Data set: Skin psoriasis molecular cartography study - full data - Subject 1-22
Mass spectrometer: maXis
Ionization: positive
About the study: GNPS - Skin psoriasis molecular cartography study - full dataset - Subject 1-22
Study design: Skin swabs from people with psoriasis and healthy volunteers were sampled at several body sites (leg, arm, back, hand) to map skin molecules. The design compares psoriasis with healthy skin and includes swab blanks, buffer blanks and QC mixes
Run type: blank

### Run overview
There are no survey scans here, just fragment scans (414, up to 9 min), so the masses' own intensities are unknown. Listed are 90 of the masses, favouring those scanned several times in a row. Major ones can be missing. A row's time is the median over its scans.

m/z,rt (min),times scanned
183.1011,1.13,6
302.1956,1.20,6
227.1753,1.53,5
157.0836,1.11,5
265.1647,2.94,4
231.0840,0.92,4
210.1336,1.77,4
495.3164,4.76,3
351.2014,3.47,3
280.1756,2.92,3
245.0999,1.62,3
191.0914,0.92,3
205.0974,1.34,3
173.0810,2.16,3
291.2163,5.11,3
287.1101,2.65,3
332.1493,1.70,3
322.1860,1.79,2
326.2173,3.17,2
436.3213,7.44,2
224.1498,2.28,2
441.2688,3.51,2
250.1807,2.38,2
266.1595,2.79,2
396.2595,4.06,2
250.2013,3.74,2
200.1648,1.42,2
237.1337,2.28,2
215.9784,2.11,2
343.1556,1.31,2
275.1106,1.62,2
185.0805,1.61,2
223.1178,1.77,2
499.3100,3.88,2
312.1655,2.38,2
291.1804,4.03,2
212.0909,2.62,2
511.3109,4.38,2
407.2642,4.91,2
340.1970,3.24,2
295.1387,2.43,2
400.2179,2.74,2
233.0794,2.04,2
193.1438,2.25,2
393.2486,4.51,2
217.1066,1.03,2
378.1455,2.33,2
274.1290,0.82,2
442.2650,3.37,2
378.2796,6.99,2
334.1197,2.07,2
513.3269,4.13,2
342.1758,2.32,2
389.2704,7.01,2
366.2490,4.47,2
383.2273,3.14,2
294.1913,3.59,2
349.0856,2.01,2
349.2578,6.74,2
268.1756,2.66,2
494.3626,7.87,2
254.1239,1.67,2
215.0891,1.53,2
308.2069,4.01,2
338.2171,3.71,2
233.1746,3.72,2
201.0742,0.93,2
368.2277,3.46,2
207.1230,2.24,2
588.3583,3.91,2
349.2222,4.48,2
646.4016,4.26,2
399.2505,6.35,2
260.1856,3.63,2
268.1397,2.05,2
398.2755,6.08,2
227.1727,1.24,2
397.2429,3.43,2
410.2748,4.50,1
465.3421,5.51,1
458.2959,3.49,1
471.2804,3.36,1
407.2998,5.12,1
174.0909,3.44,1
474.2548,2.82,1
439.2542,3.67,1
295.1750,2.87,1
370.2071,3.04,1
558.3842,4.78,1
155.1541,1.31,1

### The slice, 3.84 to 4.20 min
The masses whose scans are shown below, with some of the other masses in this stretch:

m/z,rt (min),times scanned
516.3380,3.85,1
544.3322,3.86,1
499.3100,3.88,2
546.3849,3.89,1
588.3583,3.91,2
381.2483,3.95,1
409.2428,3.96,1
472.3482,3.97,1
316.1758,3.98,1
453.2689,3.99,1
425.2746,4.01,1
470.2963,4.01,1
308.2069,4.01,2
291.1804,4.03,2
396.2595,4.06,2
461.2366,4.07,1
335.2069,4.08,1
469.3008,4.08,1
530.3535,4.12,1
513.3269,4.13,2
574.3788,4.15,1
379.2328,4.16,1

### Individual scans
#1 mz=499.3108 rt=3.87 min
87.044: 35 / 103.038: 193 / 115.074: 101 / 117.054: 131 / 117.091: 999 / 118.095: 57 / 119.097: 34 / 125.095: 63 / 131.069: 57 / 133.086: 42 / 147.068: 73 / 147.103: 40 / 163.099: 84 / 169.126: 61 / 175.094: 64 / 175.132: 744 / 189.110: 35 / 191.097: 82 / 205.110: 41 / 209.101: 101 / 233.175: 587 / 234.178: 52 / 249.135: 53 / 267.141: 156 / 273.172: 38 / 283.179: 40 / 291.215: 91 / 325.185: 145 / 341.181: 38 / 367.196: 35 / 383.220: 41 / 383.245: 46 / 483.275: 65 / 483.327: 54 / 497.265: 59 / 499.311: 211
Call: Likely formula C23H46O11 ([M+H]+, ion C23H47O11+). (p = 0.82).
Assigned peaks: m/z 103.038 C4H7O3+; m/z 115.074 C6H11O2+; m/z 117.054 C5H9O3+; m/z 117.091 C6H13O2+; m/z 131.069 C6H11O3+; m/z 133.086 C6H13O3+; m/z 209.101 C8H17O6+; m/z 233.175 C12H25O4+; m/z 249.135 C11H21O6+; m/z 291.215 C15H31O5+; m/z 325.185 C14H29O8+; m/z 383.245 C21H35O6+; m/z 499.311 C23H47O11+ precursor

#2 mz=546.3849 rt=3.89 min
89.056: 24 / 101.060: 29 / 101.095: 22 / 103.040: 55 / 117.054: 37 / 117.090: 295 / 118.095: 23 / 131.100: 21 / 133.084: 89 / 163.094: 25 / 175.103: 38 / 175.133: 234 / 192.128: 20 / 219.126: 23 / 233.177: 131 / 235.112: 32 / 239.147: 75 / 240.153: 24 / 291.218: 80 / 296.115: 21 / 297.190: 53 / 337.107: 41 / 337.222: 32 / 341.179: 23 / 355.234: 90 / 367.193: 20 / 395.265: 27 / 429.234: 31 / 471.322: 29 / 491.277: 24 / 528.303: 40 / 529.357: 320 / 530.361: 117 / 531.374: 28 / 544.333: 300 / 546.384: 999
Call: Mass differences fit NH3 to 529.357. Fragments with one fitting formula: 117.054 C5H9O3+. No confident formula. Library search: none.

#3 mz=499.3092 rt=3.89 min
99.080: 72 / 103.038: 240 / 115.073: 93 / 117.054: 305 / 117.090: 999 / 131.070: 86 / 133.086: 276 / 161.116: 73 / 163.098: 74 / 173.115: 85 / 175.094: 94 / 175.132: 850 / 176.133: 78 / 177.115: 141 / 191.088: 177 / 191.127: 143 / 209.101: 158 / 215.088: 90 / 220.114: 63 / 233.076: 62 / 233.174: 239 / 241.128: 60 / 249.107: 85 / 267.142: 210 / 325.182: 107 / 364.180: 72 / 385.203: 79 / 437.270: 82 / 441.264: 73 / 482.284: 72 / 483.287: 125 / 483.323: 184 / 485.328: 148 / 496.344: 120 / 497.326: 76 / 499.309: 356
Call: Likely formula C23H46O11 ([M+H]+, ion C23H47O11+). (p = 0.80).
Assigned peaks: m/z 99.080 C6H11O+; m/z 103.038 C4H7O3+; m/z 117.054 C5H9O3+; m/z 117.090 C6H13O2+; m/z 131.070 C6H11O3+; m/z 133.086 C6H13O3+; m/z 191.127 C9H19O4+; m/z 209.101 C8H17O6+; m/z 233.174 C12H25O4+; m/z 241.128 C9H21O7+; m/z 267.142 C11H23O7+; m/z 499.309 C23H47O11+ precursor

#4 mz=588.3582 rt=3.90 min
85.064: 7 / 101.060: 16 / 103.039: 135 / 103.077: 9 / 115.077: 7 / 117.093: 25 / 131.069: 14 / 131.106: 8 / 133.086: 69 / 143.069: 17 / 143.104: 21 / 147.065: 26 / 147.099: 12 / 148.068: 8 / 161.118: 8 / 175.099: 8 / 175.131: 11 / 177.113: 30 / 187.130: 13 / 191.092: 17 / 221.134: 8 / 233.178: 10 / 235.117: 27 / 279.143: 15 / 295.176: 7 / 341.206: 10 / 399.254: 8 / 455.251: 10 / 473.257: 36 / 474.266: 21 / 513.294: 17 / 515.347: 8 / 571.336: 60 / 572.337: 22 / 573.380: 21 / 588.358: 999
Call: Tentative formulas, best first: C26H54NO13+, score 0.62. If right, neutral C26H50O13, [M+NH4]+. Assuming C26H54NO13+: peaks explained: 571.336 C26H51O13+, 473.257 C20H41O12+, 295.176 C13H27O7+, 279.143 C12H23O7+, 235.117 C10H19O6+, 191.092 C8H15O5+, 177.113 C8H17O4+, 147.065 C6H11O4+, 143.069 C7H11O3+, 133.086 C6H13O3+, 131.106 C7H15O2+, 131.069 C6H11O3+, 103.039 C4H7O3+, 101.060 C5H9O2+, 85.064 C5H9O+. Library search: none.

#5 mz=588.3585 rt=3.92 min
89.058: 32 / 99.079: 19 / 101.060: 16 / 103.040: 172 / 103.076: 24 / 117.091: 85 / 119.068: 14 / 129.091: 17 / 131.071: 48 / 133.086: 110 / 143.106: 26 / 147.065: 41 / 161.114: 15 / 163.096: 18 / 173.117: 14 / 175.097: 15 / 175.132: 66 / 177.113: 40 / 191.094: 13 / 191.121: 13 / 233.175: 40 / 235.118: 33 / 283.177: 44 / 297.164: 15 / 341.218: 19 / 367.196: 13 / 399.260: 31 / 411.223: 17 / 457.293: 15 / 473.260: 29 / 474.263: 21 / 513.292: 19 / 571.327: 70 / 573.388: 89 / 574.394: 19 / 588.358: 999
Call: Fragments with one fitting formula: 129.091 C7H13O2+. No confident formula. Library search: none.

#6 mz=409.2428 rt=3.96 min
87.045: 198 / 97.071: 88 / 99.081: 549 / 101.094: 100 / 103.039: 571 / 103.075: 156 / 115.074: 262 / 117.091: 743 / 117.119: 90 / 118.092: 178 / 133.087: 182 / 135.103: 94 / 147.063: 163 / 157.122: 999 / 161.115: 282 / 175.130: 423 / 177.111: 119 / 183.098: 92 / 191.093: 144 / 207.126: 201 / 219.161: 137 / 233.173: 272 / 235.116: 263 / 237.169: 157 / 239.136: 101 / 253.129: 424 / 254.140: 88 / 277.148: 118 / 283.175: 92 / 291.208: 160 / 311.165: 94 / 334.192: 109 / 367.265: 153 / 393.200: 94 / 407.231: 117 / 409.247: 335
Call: Best ion formula, uncertain: C19H37O9+. May be an in-source fragment. (p = 0.65).
Assigned peaks: m/z 87.045 C4H7O2+; m/z 99.081 C6H11O+; m/z 103.039 C4H7O3+; m/z 103.075 C5H11O2+; m/z 117.091 C6H13O2+; m/z 133.087 C6H13O3+; m/z 135.103 C6H15O3+; m/z 157.122 C9H17O2+; m/z 177.111 C8H17O4+; m/z 191.093 C8H15O5+; m/z 233.173 C12H25O4+; m/z 235.116 C10H19O6+; m/z 237.169 C11H25O5+; m/z 253.129 C10H21O7+; m/z 283.175 C12H27O7+; m/z 409.247 C19H37O9+ precursor

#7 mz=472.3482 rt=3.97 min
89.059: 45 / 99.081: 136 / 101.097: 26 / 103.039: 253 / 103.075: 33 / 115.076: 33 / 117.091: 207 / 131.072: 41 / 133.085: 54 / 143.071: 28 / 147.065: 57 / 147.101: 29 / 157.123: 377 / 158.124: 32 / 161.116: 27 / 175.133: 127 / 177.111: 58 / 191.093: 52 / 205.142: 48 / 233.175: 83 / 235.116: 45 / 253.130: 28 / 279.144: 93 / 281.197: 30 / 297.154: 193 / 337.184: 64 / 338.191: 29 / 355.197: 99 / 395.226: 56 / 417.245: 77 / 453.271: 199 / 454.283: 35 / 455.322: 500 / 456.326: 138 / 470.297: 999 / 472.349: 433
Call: Best ion formula, uncertain: C22H50NO9+. The call may need more than this one scan. (p = 0.53).
Possible structures for C22H46O9 [M+NH4]+ (probability): CCCCCCOCCOCCOCCOCCOCCOCCOCCOCCO (0.08); CCC(C)CCOCCOCCOCCOCCOCCOCCOCCOCCO (0.04); other (0.88)
Assigned peaks: m/z 89.059 C4H9O2+; m/z 99.081 C6H11O+; m/z 103.039 C4H7O3+; m/z 117.091 C6H13O2+; m/z 133.085 C6H13O3+; m/z 147.065 C6H11O4+; m/z 157.123 C9H17O2+; m/z 177.111 C8H17O4+; m/z 191.093 C8H15O5+; m/z 205.142 C10H21O4+; m/z 233.175 C12H25O4+; m/z 235.116 C10H19O6+; m/z 455.322 C22H47O9+ (loss of NH3); m/z 472.349 C22H50NO9+ precursor

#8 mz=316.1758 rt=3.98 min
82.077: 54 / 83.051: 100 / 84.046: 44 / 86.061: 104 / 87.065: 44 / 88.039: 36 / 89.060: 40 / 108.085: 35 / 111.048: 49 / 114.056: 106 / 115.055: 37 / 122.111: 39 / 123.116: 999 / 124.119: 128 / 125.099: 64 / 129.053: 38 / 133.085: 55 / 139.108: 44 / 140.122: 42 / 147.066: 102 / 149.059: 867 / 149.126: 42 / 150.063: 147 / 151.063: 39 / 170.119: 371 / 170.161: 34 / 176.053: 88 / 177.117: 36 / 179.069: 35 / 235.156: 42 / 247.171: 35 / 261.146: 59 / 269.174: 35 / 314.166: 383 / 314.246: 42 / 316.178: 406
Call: Best ion formula, uncertain: C15H26NO6+. The call may need more than this one scan. (p = 0.64).
Assigned peaks: m/z 123.116 C9H15+; m/z 133.085 C6H13O3+; m/z 149.059 C9H9O2+; m/z 316.178 C15H26NO6+ precursor

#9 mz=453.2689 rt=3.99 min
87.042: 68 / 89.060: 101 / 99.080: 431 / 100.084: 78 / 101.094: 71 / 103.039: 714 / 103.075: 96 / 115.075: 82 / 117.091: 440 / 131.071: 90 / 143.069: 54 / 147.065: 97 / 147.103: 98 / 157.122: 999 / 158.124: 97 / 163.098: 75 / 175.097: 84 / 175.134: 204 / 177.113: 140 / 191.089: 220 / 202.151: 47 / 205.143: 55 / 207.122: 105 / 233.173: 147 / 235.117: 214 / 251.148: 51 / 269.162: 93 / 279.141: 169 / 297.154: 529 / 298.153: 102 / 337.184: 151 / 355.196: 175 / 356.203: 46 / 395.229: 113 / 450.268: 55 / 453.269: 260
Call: Composition C21H41O10+; not identified further. (p = 0.97).
Assigned peaks: m/z 89.060 C4H9O2+; m/z 99.080 C6H11O+; m/z 103.039 C4H7O3+; m/z 103.075 C5H11O2+; m/z 115.075 C6H11O2+; m/z 117.091 C6H13O2+; m/z 131.071 C6H11O3+; m/z 147.065 C6H11O4+; m/z 157.122 C9H17O2+; m/z 175.097 C8H15O4+; m/z 177.113 C8H17O4+; m/z 205.143 C10H21O4+; m/z 207.122 C9H19O5+; m/z 233.173 C12H25O4+; m/z 235.117 C10H19O6+; m/z 251.148 C11H23O6+; m/z 297.154 C12H25O8+; m/z 337.184 C15H29O8+; m/z 355.196 C15H31O9+ (loss of C6H10O); m/z 395.229 C18H35O9+ (loss of C3H6O); m/z 453.269 C21H41O10+ precursor

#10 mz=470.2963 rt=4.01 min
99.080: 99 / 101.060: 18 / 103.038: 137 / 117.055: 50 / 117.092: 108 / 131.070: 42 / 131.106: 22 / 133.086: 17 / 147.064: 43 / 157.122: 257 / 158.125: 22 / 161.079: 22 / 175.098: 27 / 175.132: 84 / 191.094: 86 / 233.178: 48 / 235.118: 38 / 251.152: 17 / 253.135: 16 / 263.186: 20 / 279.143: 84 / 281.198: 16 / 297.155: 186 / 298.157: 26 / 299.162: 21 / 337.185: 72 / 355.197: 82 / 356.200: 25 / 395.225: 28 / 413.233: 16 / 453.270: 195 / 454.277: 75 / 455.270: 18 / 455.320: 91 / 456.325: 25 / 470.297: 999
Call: Composition C21H44NO10+; not identified further. (p = 0.94).
Assigned peaks: m/z 99.080 C6H11O+; m/z 101.060 C5H9O2+; m/z 103.038 C4H7O3+; m/z 117.055 C5H9O3+; m/z 117.092 C6H13O2+; m/z 131.070 C6H11O3+; m/z 131.106 C7H15O2+; m/z 133.086 C6H13O3+; m/z 147.064 C6H11O4+; m/z 157.122 C9H17O2+; m/z 175.098 C11H13NO+•; m/z 191.094 C11H13NO2+•; m/z 233.178 C15H23NO+•; m/z 235.118 C10H19O6+; m/z 263.186 C13H27O5+; m/z 279.143 C12H23O7+; m/z 297.155 C12H25O8+; m/z 337.185 C15H29O8+; m/z 355.197 C15H31O9+; m/z 395.225 C18H35O9+ (loss of C3H9NO); m/z 453.270 C21H41O10+ (loss of NH3); m/z 470.297 C21H44NO10+ precursor

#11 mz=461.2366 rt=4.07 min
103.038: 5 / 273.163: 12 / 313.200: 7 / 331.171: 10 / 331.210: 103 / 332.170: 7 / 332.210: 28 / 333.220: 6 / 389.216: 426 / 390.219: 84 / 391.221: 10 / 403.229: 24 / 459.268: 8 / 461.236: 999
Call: Best ion formula, uncertain: C20H38NaO10+. (p = 0.64).
Possible structures for C20H38O10 [M+Na]+ (probability): C=CCOCCOCCOCCOCCOCCOCCOCCOCCC(=O)O (0.47); other (0.53)
Assigned peaks: m/z 403.229 C18H36NaO8+ (loss of C2H2O2); m/z 461.236 C20H38NaO10+ precursor

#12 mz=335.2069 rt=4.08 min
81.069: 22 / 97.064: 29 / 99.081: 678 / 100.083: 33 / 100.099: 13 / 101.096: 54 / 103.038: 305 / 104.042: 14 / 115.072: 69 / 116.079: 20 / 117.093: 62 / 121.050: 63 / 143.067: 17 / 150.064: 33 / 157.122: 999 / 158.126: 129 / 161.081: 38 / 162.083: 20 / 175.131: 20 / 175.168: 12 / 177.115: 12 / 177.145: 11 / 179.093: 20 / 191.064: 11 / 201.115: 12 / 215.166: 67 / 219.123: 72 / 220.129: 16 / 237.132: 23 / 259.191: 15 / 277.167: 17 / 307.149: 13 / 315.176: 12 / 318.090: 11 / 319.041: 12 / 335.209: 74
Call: Likely formula C16H30O7 ([M+H]+, ion C16H31O7+). (p = 0.85).
Assigned peaks: m/z 99.081 C6H11O+; m/z 101.096 C6H13O+; m/z 103.038 C4H7O3+; m/z 121.050 C4H9O4+; m/z 157.122 C9H17O2+; m/z 219.123 C10H19O5+; m/z 335.209 C16H31O7+ precursor

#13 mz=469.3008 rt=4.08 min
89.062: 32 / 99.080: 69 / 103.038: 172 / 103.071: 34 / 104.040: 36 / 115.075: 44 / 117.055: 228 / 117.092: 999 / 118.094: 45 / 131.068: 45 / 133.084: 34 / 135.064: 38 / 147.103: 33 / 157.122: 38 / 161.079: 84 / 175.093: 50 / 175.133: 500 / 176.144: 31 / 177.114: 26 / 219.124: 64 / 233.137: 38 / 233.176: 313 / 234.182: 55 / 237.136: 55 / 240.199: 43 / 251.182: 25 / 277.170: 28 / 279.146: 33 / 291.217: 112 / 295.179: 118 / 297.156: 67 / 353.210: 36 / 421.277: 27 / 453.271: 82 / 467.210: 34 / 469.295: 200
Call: Likely formula C22H44O10 ([M+H]+, ion C22H45O10+). (p = 0.84).
Assigned peaks: m/z 99.080 C6H11O+; m/z 103.038 C4H7O3+; m/z 115.075 C6H11O2+; m/z 117.055 C5H9O3+; m/z 117.092 C6H13O2+; m/z 219.124 C10H19O5+; m/z 233.176 C12H25O4+; m/z 291.217 C15H31O5+; m/z 297.156 C12H25O8+; m/z 453.271 C21H41O10+ (loss of CH4)

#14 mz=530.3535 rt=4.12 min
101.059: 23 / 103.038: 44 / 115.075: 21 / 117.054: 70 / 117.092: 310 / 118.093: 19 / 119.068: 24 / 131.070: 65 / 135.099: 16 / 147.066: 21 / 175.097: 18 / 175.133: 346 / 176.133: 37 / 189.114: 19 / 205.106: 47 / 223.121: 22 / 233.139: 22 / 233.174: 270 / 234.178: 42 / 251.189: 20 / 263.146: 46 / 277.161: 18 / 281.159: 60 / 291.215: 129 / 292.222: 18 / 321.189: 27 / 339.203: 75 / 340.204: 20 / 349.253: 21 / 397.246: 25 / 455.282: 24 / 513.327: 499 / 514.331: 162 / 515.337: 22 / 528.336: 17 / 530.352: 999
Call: Best ion formula, uncertain: C24H52NO11+. Another ion of the same compound would help confirm this. (p = 0.88).
Assigned peaks: m/z 101.059 C5H9O2+; m/z 103.038 C4H7O3+; m/z 115.075 C6H11O2+; m/z 117.054 C5H9O3+; m/z 117.092 C6H13O2+; m/z 131.070 C6H11O3+; m/z 147.066 C6H11O4+; m/z 205.106 C9H17O5+; m/z 233.139 C11H21O5+; m/z 233.174 C12H25O4+; m/z 281.159 C12H25O7+; m/z 291.215 C15H31O5+; m/z 339.203 C15H31O8+; m/z 455.282 C21H43O10+ (loss of C3H9NO); m/z 513.327 C24H49O11+ (loss of NH3); m/z 530.352 C24H52NO11+ precursor

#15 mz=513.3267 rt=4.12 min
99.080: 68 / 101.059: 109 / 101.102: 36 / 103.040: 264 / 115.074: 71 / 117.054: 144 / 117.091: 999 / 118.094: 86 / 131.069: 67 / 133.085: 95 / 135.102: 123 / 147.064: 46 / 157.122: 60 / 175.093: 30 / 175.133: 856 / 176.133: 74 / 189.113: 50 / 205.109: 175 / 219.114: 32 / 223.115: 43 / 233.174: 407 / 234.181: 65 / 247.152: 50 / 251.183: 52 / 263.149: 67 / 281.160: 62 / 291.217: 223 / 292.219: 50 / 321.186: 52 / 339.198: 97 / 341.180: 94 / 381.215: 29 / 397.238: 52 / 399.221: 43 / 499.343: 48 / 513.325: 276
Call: Likely formula C24H48O11 ([M+H]+, ion C24H49O11+). (p = 0.89).
Assigned peaks: m/z 99.080 C6H11O+; m/z 101.059 C5H9O2+; m/z 103.040 C4H7O3+; m/z 115.074 C6H11O2+; m/z 117.054 C5H9O3+; m/z 117.091 C6H13O2+; m/z 131.069 C6H11O3+; m/z 133.085 C6H13O3+; m/z 135.102 C6H15O3+; m/z 147.064 C6H11O4+; m/z 157.122 C9H17O2+; m/z 189.113 C9H17O4+; m/z 233.174 C12H25O4+; m/z 247.152 C12H23O5+; m/z 251.183 C12H27O5+; m/z 263.149 C12H23O6+; m/z 281.160 C12H25O7+; m/z 291.217 C15H31O5+; m/z 341.180 C14H29O9+; m/z 399.221 C17H35O10+; m/z 513.325 C24H49O11+ precursor

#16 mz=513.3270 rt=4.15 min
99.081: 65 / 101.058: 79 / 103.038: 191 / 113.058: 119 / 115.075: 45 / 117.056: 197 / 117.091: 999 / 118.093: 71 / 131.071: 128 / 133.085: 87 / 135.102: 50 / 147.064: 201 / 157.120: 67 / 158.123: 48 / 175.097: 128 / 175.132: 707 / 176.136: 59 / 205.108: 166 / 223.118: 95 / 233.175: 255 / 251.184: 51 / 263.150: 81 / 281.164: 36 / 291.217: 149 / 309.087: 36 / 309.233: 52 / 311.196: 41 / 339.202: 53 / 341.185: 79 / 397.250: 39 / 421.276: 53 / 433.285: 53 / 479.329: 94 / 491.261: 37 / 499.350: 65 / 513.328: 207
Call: Likely formula C24H48O11 ([M+H]+, ion C24H49O11+). (p = 0.89).
Assigned peaks: m/z 99.081 C6H11O+; m/z 101.058 C5H9O2+; m/z 103.038 C4H7O3+; m/z 115.075 C6H11O2+; m/z 117.091 C6H13O2+; m/z 131.071 C6H11O3+; m/z 133.085 C6H13O3+; m/z 135.102 C6H15O3+; m/z 147.064 C6H11O4+; m/z 175.097 C8H15O4+; m/z 205.108 C9H17O5+; m/z 223.118 C9H19O6+; m/z 233.175 C12H25O4+; m/z 251.184 C12H27O5+; m/z 263.150 C12H23O6+; m/z 291.217 C15H31O5+; m/z 339.202 C15H31O8+; m/z 513.328 C24H49O11+ precursor

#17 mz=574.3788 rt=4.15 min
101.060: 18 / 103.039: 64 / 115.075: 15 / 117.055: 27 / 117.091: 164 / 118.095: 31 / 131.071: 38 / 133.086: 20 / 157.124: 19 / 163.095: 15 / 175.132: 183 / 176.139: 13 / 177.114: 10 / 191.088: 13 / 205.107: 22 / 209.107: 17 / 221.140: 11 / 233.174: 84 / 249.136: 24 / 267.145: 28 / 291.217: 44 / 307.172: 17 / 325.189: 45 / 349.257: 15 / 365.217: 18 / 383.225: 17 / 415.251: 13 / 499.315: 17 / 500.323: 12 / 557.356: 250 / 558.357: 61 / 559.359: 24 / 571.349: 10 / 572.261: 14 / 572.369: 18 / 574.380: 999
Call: Fragments with one fitting formula: 131.071 C6H11O3+, 117.055 C5H9O3+, 103.039 C4H7O3+. Tentative formulas, best first: C30H53N3NaO6+, score 0.20. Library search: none.

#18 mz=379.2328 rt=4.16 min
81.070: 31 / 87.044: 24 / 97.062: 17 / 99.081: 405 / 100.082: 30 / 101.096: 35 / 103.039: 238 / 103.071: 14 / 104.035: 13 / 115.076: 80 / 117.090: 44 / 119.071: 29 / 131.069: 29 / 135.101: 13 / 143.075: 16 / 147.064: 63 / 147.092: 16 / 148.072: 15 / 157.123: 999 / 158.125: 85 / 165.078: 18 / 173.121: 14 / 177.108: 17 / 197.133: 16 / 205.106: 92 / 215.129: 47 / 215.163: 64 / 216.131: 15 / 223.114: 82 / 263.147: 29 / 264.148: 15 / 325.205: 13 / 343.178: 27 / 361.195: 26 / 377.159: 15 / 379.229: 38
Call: Likely formula C18H34O8 ([M+H]+, ion C18H35O8+). (p = 0.83).
Assigned peaks: m/z 99.081 C6H11O+; m/z 103.039 C4H7O3+; m/z 115.076 C6H11O2+; m/z 147.064 C6H11O4+; m/z 157.123 C9H17O2+; m/z 205.106 C9H17O5+; m/z 215.129 C11H19O4+; m/z 215.163 C12H23O3+; m/z 379.229 C18H35O8+ precursor

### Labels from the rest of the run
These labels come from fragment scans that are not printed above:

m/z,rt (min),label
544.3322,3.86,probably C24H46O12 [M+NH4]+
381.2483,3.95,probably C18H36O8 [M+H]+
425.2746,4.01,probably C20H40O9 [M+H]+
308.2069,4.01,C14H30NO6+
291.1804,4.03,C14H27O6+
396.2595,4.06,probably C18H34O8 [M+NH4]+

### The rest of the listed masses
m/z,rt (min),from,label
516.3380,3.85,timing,"probably [M+NH4]+ of the molecule that gives 499.3100 (C23H46O11), in a PEG-type series, so probably a contaminant"
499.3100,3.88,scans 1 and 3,"probably C23H46O11 [M+H]+, in a PEG-type series, so probably a contaminant"
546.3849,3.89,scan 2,not assigned
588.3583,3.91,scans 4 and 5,not assigned
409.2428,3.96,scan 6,tentatively C19H37O9+
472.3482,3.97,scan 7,tentatively C22H50NO9+
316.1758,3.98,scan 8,tentatively C15H26NO6+
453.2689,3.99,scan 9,C21H41O10+
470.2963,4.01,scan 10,C21H44NO10+
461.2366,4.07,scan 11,tentatively C20H38NaO10+
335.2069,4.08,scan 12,probably C16H30O7 [M+H]+
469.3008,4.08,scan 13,probably C22H44O10 [M+H]+
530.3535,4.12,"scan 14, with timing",probably [M+NH4]+ of the molecule that gives 513.3269 (C24H48O11)
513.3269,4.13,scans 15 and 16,probably C24H48O11 [M+H]+
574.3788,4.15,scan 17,not assigned
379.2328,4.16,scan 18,probably C18H34O8 [M+H]+

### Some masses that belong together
- At 3.88 min, 2 masses probably come from one molecule, C23H46O11, in a PEG-type series, so probably a contaminant: 499.3100 [M+H]+ and 516.3380 [M+NH4]+.
- At 4.13 min, 2 masses probably come from one molecule, C24H48O11: 513.3269 [M+H]+ and 530.3535 [M+NH4]+.